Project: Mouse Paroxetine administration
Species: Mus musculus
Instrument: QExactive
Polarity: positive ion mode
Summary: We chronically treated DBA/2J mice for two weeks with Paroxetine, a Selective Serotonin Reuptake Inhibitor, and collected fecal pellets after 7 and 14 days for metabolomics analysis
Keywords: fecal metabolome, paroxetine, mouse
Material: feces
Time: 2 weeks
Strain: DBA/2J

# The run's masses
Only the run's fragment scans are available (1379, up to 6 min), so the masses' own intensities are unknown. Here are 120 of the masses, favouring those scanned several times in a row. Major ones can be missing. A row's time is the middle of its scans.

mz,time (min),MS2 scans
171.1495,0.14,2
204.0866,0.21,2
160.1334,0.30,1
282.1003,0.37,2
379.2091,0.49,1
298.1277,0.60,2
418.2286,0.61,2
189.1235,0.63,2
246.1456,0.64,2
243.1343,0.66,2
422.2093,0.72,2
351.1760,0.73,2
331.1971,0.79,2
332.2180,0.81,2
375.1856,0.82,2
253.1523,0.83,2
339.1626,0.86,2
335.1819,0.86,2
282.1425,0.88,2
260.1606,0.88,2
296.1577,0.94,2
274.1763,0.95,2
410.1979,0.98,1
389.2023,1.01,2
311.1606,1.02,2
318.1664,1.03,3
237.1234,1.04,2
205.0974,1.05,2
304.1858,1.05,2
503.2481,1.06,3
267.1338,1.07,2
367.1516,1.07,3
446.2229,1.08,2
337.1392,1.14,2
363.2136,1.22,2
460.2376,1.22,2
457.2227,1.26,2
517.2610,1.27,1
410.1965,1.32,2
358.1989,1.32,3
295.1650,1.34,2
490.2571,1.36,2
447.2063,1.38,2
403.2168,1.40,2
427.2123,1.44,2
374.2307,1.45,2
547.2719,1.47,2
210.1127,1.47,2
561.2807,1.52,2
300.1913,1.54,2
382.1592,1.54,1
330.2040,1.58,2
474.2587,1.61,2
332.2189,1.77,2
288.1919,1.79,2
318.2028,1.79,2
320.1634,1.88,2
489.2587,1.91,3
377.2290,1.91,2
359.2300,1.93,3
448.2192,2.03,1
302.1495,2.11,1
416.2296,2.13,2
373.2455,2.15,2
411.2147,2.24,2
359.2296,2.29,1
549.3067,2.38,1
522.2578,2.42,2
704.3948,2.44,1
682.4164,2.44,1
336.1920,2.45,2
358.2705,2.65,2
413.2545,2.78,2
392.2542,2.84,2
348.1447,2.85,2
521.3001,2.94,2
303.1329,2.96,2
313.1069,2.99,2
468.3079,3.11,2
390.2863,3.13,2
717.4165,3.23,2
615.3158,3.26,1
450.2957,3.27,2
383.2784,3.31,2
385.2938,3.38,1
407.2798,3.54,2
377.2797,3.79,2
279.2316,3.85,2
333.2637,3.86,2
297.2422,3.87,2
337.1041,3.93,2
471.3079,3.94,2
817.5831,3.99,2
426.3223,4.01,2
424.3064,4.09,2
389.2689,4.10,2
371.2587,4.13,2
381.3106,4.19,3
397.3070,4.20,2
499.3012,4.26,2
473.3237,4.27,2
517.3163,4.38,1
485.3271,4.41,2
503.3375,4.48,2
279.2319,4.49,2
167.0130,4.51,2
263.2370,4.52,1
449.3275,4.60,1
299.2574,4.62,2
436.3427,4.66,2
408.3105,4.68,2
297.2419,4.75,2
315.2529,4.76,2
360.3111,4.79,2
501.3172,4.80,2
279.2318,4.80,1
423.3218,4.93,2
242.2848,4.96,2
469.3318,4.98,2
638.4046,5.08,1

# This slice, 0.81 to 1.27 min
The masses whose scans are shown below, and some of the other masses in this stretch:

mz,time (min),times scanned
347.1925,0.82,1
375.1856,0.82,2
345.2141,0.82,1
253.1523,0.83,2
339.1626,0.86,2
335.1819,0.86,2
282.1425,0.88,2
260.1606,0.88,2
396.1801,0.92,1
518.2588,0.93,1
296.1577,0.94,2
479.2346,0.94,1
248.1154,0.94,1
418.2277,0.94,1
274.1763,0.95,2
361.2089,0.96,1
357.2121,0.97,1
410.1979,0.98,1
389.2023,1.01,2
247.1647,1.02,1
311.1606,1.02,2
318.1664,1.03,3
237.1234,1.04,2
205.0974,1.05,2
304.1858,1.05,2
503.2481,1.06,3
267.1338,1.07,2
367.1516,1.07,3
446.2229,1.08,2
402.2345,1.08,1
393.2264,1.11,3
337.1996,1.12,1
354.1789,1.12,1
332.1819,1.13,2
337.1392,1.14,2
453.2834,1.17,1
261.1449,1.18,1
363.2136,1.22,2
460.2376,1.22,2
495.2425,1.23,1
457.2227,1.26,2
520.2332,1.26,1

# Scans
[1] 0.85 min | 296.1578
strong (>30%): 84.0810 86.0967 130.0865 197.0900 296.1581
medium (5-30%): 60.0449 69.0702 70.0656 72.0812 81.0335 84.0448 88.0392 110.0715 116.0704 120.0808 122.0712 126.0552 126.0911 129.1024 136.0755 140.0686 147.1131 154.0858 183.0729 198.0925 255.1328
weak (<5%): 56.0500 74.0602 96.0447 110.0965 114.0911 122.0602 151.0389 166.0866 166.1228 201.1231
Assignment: C12H23N3NaO4+; most likely C12H23N3O4 as [M+Na]+. No structure assigned.
Peak formulas, by exact mass: 60.0449 C2H6NO+; 69.0702 C5H9+; 70.0656 C4H8N+; 72.0812 C4H10N+; 74.0602 C3H8NO+; 81.0335 C5H5O+; 84.0448 C4H6NO+; 84.0810 C5H10N+; 86.0967 C5H12N+; 88.0392 C3H6NO2+; 110.0715 C5H8N3+; 114.0911 C6H12NO+; 116.0704 C5H10NO2+; 122.0712 C6H8N3+; 126.0552 C6H8NO2+; 126.0911 C7H12NO+; 130.0865 C6H12NO2+; 136.0755 C8H10NO+; 140.0686 C5H11NNaO2+; 147.1131 C6H15N2O2+; 151.0389 C8H7O3+; 154.0858 C8H12NO2+; 166.1228 C10H16NO+; 197.0900 C7H14N2NaO3+; 296.1581 precursor

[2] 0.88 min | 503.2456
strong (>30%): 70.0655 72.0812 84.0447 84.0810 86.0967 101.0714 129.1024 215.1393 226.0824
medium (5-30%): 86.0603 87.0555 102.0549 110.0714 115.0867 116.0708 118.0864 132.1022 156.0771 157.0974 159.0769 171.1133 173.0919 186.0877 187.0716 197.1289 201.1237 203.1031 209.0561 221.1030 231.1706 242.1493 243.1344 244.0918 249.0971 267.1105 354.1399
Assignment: Tentative composition C20H35N6O9+. A better scan would help confirm this.
Peak formulas, by exact mass: 70.0655 C4H8N+; 72.0812 C4H10N+; 84.0447 C4H6NO+; 84.0810 C5H10N+; 86.0603 C4H8NO+; 86.0967 C5H12N+; 87.0555 C3H7N2O+; 101.0714 C4H9N2O+; 102.0549 C4H8NO2+; 110.0714 C5H8N3+; 115.0867 C5H11N2O+; 116.0708 C5H10NO2+; 118.0864 C5H12NO2+; 132.1022 C6H14NO2+; 156.0771 C6H10N3O2+; 157.0974 C7H13N2O2+; 159.0769 C6H11N2O3+; 171.1133 C8H15N2O2+; 173.0919 C7H13N2O3+; 186.0877 C7H12N3O3+; 187.0716 C7H11N2O4+; 197.1289 C10H17N2O2+; 201.1237 C9H17N2O3+; 215.1393 C10H19N2O3+; 226.0824 C9H12N3O4+; 231.1706 C11H23N2O3+; 242.1493 C11H20N3O3+; 249.0971 C10H17O7+; 354.1399 C14H20N5O6+

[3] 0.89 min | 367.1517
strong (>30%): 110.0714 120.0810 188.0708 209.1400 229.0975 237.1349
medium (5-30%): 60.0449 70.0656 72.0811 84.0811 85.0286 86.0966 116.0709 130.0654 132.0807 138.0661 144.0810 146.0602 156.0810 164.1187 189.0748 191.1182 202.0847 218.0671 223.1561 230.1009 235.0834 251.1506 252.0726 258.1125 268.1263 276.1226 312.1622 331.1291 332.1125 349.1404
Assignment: Tentative composition C17H23N2O7+. A better scan would help confirm this.
Peak formulas, by exact mass: 60.0449 C2H6NO+; 70.0656 C4H8N+; 72.0811 C4H10N+; 84.0811 C5H10N+; 85.0286 C4H5O2+; 86.0966 C5H12N+; 116.0709 C5H10NO2+; 130.0654 C9H8N+; 132.0807 C9H10N+; 144.0810 C10H10N+; 146.0602 C9H8NO+; 156.0810 C11H10N+; 188.0708 C11H10NO2+; 191.1182 C11H15N2O+; 218.0671 C8H12NO6+; 229.0975 C13H13N2O2+; 235.0834 C12H13NO4+•; 237.1349 C13H19NO3+•; 258.1125 C15H16NO3+; 276.1226 C15H18NO4+; 331.1291 C17H19N2O5+; 332.1125 C17H18NO6+; 349.1404 C17H21N2O6+
Chance of each structure for C17H22N2O7 [M+H]+: 1-beta-D-Glucopyranosyl-L-tryptophan, NC(Cc1cn(C2OC(CO)C(O)C(O)C2O)c2ccccc12)C(=O)O 6%; Tryptophan 2-C-mannoside, NC(Cc1c(C2OC(CO)C(O)C(O)C2O)[nH]c2ccccc12)C(=O)O 4%; something else 90%

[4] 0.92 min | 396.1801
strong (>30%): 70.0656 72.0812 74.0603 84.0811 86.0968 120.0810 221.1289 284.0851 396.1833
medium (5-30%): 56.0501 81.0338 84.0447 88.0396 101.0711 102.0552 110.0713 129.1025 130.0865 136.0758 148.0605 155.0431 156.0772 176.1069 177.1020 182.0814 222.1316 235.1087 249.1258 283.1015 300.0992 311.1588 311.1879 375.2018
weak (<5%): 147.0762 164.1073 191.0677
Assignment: Small ions: 130.0865 C6H12NO2+, 110.0713 C5H8N3+, 102.0552 C4H8NO2+, 101.0711 C4H9N2O+, 88.0396 C3H6NO2+, 86.0968 C5H12N+, 84.0811 C5H10N+, 84.0447 C4H6NO+, 81.0338 C5H5O+, 74.0603 C3H8NO+, 72.0812 C4H10N+, 70.0656 C4H8N+, 56.0501 C3H6N+. Often a marker: 110.0713 (histidine immonium), 86.0968 (leucine or isoleucine immonium), 84.0811 (lysine or pipecolate immonium); isomers are possible. Tentative formulas, best first: C15H30N3O7S+ 0.14.

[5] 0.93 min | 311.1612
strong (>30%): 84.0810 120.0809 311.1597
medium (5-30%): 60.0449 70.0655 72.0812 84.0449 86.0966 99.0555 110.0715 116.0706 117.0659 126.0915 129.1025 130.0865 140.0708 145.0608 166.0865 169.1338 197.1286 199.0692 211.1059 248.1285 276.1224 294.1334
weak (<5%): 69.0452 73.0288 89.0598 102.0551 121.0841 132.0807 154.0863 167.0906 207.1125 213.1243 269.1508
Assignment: C15H23N2O5+; most likely C15H22N2O5 as [M+H]+. No structure assigned.
Peak formulas, by exact mass: 60.0449 C2H6NO+; 69.0452 C3H5N2+; 70.0655 C4H8N+; 72.0812 C4H10N+; 73.0288 C3H5O2+; 84.0449 C4H6NO+; 84.0810 C5H10N+; 86.0966 C5H12N+; 89.0598 C4H9O2+; 99.0555 C4H7N2O+; 102.0551 C4H8NO2+; 116.0706 C5H10NO2+; 117.0659 C4H9N2O2+; 126.0915 C7H12NO+; 130.0865 C6H12NO2+; 132.0807 C9H10N+; 140.0708 C7H10NO2+; 145.0608 C5H9N2O3+; 154.0863 C8H12NO2+; 166.0865 C9H12NO2+; 169.1338 C9H17N2O+; 197.1286 C10H17N2O2+; 207.1125 C11H15N2O2+; 213.1243 C10H17N2O3+; 248.1285 C14H18NO3+; 269.1508 C13H21N2O4+; 276.1224 C15H18NO4+; 294.1334 C15H20NO5+; 311.1597 precursor

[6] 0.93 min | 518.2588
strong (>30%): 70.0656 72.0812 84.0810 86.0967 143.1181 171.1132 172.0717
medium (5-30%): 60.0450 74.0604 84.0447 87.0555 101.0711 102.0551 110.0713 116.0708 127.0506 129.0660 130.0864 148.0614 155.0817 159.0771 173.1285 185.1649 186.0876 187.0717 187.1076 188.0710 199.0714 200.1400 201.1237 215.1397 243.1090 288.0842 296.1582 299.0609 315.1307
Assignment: Small ions: 172.0717 C6H10N3O3+, 143.1181 C7H15N2O+, 129.0660 C5H9N2O2+, 116.0708 C5H10NO2+, 110.0713 C5H8N3+, 102.0551 C4H8NO2+, 101.0711 C4H9N2O+, 87.0555 C3H7N2O+, 86.0967 C5H12N+, 84.0810 C5H10N+, 84.0447 C4H6NO+, 74.0604 C3H8NO+, 72.0812 C4H10N+, 70.0656 C4H8N+, 60.0450 C2H6NO+. Often a marker: 110.0713 (histidine immonium), 86.0967 (leucine or isoleucine immonium), 84.0810 (lysine or pipecolate immonium); isomers are possible.

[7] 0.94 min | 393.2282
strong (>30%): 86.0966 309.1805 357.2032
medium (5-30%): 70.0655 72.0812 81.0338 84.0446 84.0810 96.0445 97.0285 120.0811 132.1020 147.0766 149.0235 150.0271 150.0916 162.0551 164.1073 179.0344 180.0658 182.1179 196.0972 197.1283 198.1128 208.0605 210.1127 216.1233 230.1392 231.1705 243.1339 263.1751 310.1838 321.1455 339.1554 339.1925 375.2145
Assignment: Small ions: 150.0916 C9H12NO+, 147.0766 C5H11N2O3+, 86.0966 C5H12N+, 84.0810 C5H10N+, 84.0446 C4H6NO+, 81.0338 C5H5O+, 72.0812 C4H10N+, 70.0655 C4H8N+. Often a marker: 86.0966 (leucine or isoleucine immonium); isomers are possible.

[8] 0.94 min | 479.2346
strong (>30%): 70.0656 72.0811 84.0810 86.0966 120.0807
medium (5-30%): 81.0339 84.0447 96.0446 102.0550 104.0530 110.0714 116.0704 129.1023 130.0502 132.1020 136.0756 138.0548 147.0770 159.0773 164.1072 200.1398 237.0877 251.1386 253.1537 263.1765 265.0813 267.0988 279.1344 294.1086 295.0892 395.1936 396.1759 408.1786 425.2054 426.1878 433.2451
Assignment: Small ions: 130.0502 C5H8NO3+, 116.0704 C5H10NO2+, 110.0714 C5H8N3+, 102.0550 C4H8NO2+, 96.0446 C5H6NO+, 86.0966 C5H12N+, 84.0810 C5H10N+, 84.0447 C4H6NO+, 81.0339 C5H5O+, 72.0811 C4H10N+, 70.0656 C4H8N+. Often a marker: 86.0966 (leucine or isoleucine immonium), 84.0810 (lysine or pipecolate immonium), 84.0447 (glutamate or glutamine fragment); isomers are possible.

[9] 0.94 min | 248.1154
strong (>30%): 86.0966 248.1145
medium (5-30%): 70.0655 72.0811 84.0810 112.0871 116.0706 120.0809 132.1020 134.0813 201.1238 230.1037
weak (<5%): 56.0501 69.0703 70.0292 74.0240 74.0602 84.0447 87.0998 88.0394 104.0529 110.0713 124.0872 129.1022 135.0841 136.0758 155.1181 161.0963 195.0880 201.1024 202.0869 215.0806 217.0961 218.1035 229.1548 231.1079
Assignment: C11H14N5O2+; most likely C11H13N5O2 as [M+H]+. No structure assigned.

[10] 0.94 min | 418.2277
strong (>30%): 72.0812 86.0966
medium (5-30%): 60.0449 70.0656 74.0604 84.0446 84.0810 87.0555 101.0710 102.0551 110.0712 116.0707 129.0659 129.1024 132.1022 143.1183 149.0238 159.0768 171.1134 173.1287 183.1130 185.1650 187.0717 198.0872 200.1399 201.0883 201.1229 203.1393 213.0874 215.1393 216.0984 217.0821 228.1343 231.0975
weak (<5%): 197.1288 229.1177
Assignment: Tentative composition C17H32N5O7+. A better scan would help confirm this.
Peak formulas, by exact mass: 60.0449 C2H6NO+; 70.0656 C4H8N+; 72.0812 C4H10N+; 74.0604 C3H8NO+; 84.0446 C4H6NO+; 84.0810 C5H10N+; 86.0966 C5H12N+; 87.0555 C3H7N2O+; 101.0710 C4H9N2O+; 102.0551 C4H8NO2+; 110.0712 C5H8N3+; 116.0707 C5H10NO2+; 129.0659 C5H9N2O2+; 132.1022 C6H14NO2+; 143.1183 C7H15N2O+; 149.0238 C8H5O3+; 159.0768 C6H11N2O3+; 171.1134 C8H15N2O2+; 173.1287 C8H17N2O2+; 183.1130 C9H15N2O2+; 185.1650 C10H21N2O+; 187.0717 C7H11N2O4+; 197.1288 C10H17N2O2+; 198.0872 C8H12N3O3+; 200.1399 C9H18N3O2+; 201.0883 C8H13N2O4+; 201.1229 C9H17N2O3+; 203.1393 C9H19N2O3+; 213.0874 C9H13N2O4+; 215.1393 C10H19N2O3+; 216.0984 C8H14N3O4+; 217.0821 C8H13N2O5+; 228.1343 C10H18N3O3+; 229.1177 C10H17N2O4+; 231.0975 C9H15N2O5+

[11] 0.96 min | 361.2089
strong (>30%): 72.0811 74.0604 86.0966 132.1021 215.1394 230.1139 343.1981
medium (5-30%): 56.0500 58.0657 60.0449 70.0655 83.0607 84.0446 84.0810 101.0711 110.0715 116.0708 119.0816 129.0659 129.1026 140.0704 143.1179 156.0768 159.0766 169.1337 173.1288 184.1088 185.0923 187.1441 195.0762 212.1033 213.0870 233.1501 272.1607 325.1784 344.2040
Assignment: [M+H]+ of C15H28N4O6; a weak lead is Gln-Thr-Leu, CC(C)CC(NC(=O)C(NC(=O)C(N)CCC(N)=O)C(C)O)C(=O)O or something close to it.
Peak formulas, by exact mass: 56.0500 C3H6N+; 58.0657 C3H8N+; 60.0449 C2H6NO+; 70.0655 C4H8N+; 72.0811 C4H10N+; 74.0604 C3H8NO+; 83.0607 C4H7N2+; 84.0446 C4H6NO+; 84.0810 C5H10N+; 86.0966 C5H12N+; 101.0711 C4H9N2O+; 110.0715 C5H8N3+; 116.0708 C5H10NO2+; 119.0816 C4H11N2O2+; 129.0659 C5H9N2O2+; 132.1021 C6H14NO2+; 140.0704 C7H10NO2+; 143.1179 C7H15N2O+; 156.0768 C6H10N3O2+; 159.0766 C6H11N2O3+; 169.1337 C9H17N2O+; 173.1288 C8H17N2O2+; 184.1088 C8H14N3O2+; 185.0923 C8H13N2O3+; 187.1441 C9H19N2O2+; 195.0762 C9H11N2O3+; 212.1033 C9H14N3O3+; 213.0870 C9H13N2O4+; 215.1394 C10H19N2O3+; 230.1139 C9H16N3O4+; 233.1501 C10H21N2O4+; 272.1607 C12H22N3O4+; 343.1981 C15H27N4O5+
Chance of each structure for C15H28N4O6 [M+H]+: Gln-Thr-Leu, CC(C)CC(NC(=O)C(NC(=O)C(N)CCC(N)=O)C(C)O)C(=O)O 30%; Gln-Thr-Ile, CCC(C)C(NC(=O)C(NC(=O)C(N)CCC(N)=O)C(C)O)C(=O)O 11%; something else 59%

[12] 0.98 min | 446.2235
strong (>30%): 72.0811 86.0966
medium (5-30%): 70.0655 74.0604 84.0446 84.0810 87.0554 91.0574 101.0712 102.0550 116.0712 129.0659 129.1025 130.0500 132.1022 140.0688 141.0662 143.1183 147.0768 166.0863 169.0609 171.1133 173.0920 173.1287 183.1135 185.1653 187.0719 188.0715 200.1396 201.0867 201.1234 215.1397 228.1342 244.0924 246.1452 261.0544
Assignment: Small ions: 173.0920 C7H13N2O3+, 169.0609 C7H9N2O3+, 147.0768 C5H11N2O3+, 143.1183 C7H15N2O+, 141.0662 C6H9N2O2+, 132.1022 C6H14NO2+, 130.0500 C5H8NO3+, 129.0659 C5H9N2O2+, 116.0712 C5H10NO2+, 102.0550 C4H8NO2+, 101.0712 C4H9N2O+, 87.0554 C3H7N2O+, 86.0966 C5H12N+, 84.0810 C5H10N+, 84.0446 C4H6NO+, 74.0604 C3H8NO+, 72.0811 C4H10N+, 70.0655 C4H8N+. Often a marker: 86.0966 (leucine or isoleucine immonium), 84.0810 (lysine or pipecolate immonium), 84.0446 (glutamate or glutamine fragment); isomers are possible.

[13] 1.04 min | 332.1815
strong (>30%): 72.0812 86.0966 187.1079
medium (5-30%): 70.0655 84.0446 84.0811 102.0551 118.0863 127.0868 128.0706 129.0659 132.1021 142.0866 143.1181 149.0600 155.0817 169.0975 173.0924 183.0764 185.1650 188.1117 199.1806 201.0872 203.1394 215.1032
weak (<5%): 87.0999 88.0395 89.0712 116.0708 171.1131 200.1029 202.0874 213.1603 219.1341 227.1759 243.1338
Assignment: [M+H]+ of C14H25N3O6; a weak lead is Asp-Val-Val, CC(C)C(NC(=O)C(NC(=O)C(N)CC(=O)O)C(C)C)C(=O)O or something close to it. Likely class: Polypeptides.
Peak formulas, by exact mass: 70.0655 C4H8N+; 72.0812 C4H10N+; 84.0446 C4H6NO+; 84.0811 C5H10N+; 86.0966 C5H12N+; 88.0395 C3H6NO2+; 102.0551 C4H8NO2+; 118.0863 C5H12NO2+; 127.0868 C6H11N2O+; 128.0706 C6H10NO2+; 129.0659 C5H9N2O2+; 132.1021 C6H14NO2+; 142.0866 C7H12NO2+; 143.1181 C7H15N2O+; 149.0600 C9H9O2+; 155.0817 C7H11N2O2+; 169.0975 C8H13N2O2+; 173.0924 C7H13N2O3+; 183.0764 C8H11N2O3+; 185.1650 C10H21N2O+; 187.1079 C8H15N2O3+; 199.1806 C11H23N2O+; 200.1029 C8H14N3O3+; 201.0872 C8H13N2O4+; 202.0874 C12H12NO2+; 203.1394 C9H19N2O3+; 213.1603 C11H21N2O2+; 215.1032 C9H15N2O4+; 227.1759 C12H23N2O2+

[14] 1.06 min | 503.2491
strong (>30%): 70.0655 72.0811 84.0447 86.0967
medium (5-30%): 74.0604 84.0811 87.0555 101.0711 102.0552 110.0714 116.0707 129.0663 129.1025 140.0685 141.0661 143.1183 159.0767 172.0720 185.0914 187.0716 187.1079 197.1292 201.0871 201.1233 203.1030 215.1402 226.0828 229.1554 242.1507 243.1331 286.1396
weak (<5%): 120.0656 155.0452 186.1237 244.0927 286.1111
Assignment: Small ions: 159.0767 C6H11N2O3+, 143.1183 C7H15N2O+, 141.0661 C6H9N2O2+, 116.0707 C5H10NO2+, 102.0552 C4H8NO2+, 101.0711 C4H9N2O+, 87.0555 C3H7N2O+, 86.0967 C5H12N+, 84.0811 C5H10N+, 84.0447 C4H6NO+, 74.0604 C3H8NO+, 72.0811 C4H10N+, 70.0655 C4H8N+. Often a marker: 86.0967 (leucine or isoleucine immonium), 84.0811 (lysine or pipecolate immonium), 84.0447 (glutamate or glutamine fragment); isomers are possible.

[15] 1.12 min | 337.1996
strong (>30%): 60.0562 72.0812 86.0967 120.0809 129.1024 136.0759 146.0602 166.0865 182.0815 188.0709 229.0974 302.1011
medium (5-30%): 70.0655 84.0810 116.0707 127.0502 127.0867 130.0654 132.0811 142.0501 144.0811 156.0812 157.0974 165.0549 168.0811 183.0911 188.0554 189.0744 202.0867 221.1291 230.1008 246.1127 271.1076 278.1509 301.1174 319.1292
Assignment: Small ions: 157.0974 C7H13N2O2+, 156.0812 C11H10N+, 144.0811 C10H10N+, 136.0759 C8H10NO+, 132.0811 C9H10N+, 130.0654 C9H8N+, 127.0502 C5H7N2O2+, 116.0707 C5H10NO2+, 86.0967 C5H12N+, 84.0810 C5H10N+, 72.0812 C4H10N+, 70.0655 C4H8N+. Often a marker: 136.0759 (tyrosine immonium), 130.0654 (indole methylene), 86.0967 (leucine or isoleucine immonium); isomers are possible.

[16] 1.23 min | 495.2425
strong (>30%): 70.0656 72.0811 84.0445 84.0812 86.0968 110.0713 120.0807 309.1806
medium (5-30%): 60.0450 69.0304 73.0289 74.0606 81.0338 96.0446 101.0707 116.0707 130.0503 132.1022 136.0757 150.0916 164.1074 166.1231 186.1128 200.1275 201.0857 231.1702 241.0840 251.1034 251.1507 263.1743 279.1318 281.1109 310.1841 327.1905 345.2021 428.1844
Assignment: Small ions: 166.1231 C10H16NO+, 164.1074 C10H14NO+, 150.0916 C9H12NO+, 132.1022 C6H14NO2+, 130.0503 C5H8NO3+, 116.0707 C5H10NO2+, 110.0713 C5H8N3+, 101.0707 C4H9N2O+, 96.0446 C5H6NO+, 86.0968 C5H12N+, 84.0812 C5H10N+, 84.0445 C4H6NO+, 81.0338 C5H5O+, 74.0606 C3H8NO+, 73.0289 C3H5O2+, 72.0811 C4H10N+, 70.0656 C4H8N+, 60.0450 C2H6NO+. Often a marker: 110.0713 (histidine immonium), 86.0968 (leucine or isoleucine immonium), 84.0812 (lysine or pipecolate immonium); isomers are possible.

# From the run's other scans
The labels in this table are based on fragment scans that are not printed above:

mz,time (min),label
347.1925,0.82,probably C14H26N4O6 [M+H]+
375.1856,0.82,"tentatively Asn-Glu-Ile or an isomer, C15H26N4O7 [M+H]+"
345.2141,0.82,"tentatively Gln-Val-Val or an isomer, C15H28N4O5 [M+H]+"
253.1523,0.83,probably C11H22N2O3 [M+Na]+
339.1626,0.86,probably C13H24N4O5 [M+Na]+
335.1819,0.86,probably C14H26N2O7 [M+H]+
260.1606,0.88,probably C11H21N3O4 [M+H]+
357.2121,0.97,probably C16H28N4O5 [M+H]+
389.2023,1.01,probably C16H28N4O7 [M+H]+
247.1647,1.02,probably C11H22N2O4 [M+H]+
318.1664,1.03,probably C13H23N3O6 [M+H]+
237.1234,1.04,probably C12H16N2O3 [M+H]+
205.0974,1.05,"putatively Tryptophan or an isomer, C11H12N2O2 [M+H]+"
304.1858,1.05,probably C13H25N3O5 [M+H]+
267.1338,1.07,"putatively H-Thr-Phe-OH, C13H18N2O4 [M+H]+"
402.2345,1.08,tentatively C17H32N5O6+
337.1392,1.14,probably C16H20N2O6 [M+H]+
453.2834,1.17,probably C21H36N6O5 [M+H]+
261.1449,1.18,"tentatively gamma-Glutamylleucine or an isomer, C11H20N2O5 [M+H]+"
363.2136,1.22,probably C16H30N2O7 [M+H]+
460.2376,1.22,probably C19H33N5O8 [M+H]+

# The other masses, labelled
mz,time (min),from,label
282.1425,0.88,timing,probably [M+Na]+ of the molecule that gives 260.1606 (C11H21N3O4)
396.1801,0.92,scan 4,unassigned
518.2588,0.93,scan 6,unassigned
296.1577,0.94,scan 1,probably C12H23N3O4 [M+Na]+
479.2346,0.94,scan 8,unassigned
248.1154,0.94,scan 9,probably C11H13N5O2 [M+H]+
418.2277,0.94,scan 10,tentatively C17H32N5O7+
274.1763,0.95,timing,probably [M+H]+ of the molecule that gives 296.1577 (C12H23N3O4)
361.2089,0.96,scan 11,"tentatively Gln-Thr-Leu or an isomer, C15H28N4O6 [M+H]+"
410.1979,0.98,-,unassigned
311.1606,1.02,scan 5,probably C15H22N2O5 [M+H]+
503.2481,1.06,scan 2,tentatively C20H35N6O9+
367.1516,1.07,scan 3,tentatively C17H23N2O7+
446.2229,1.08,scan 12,unassigned
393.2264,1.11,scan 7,unassigned
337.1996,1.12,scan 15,unassigned
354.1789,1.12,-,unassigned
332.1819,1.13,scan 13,"tentatively Asp-Val-Val or an isomer, C14H25N3O6 [M+H]+"
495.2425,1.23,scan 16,unassigned
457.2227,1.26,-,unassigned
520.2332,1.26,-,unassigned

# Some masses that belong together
- At 0.88 min, 2 masses probably come from one molecule, C11H21N3O4: 260.1606 [M+H]+ and 282.1425 [M+Na]+.
- At 0.94 min, 2 masses probably come from one molecule, C12H23N3O4: 296.1577 [M+Na]+ and 274.1763 [M+H]+.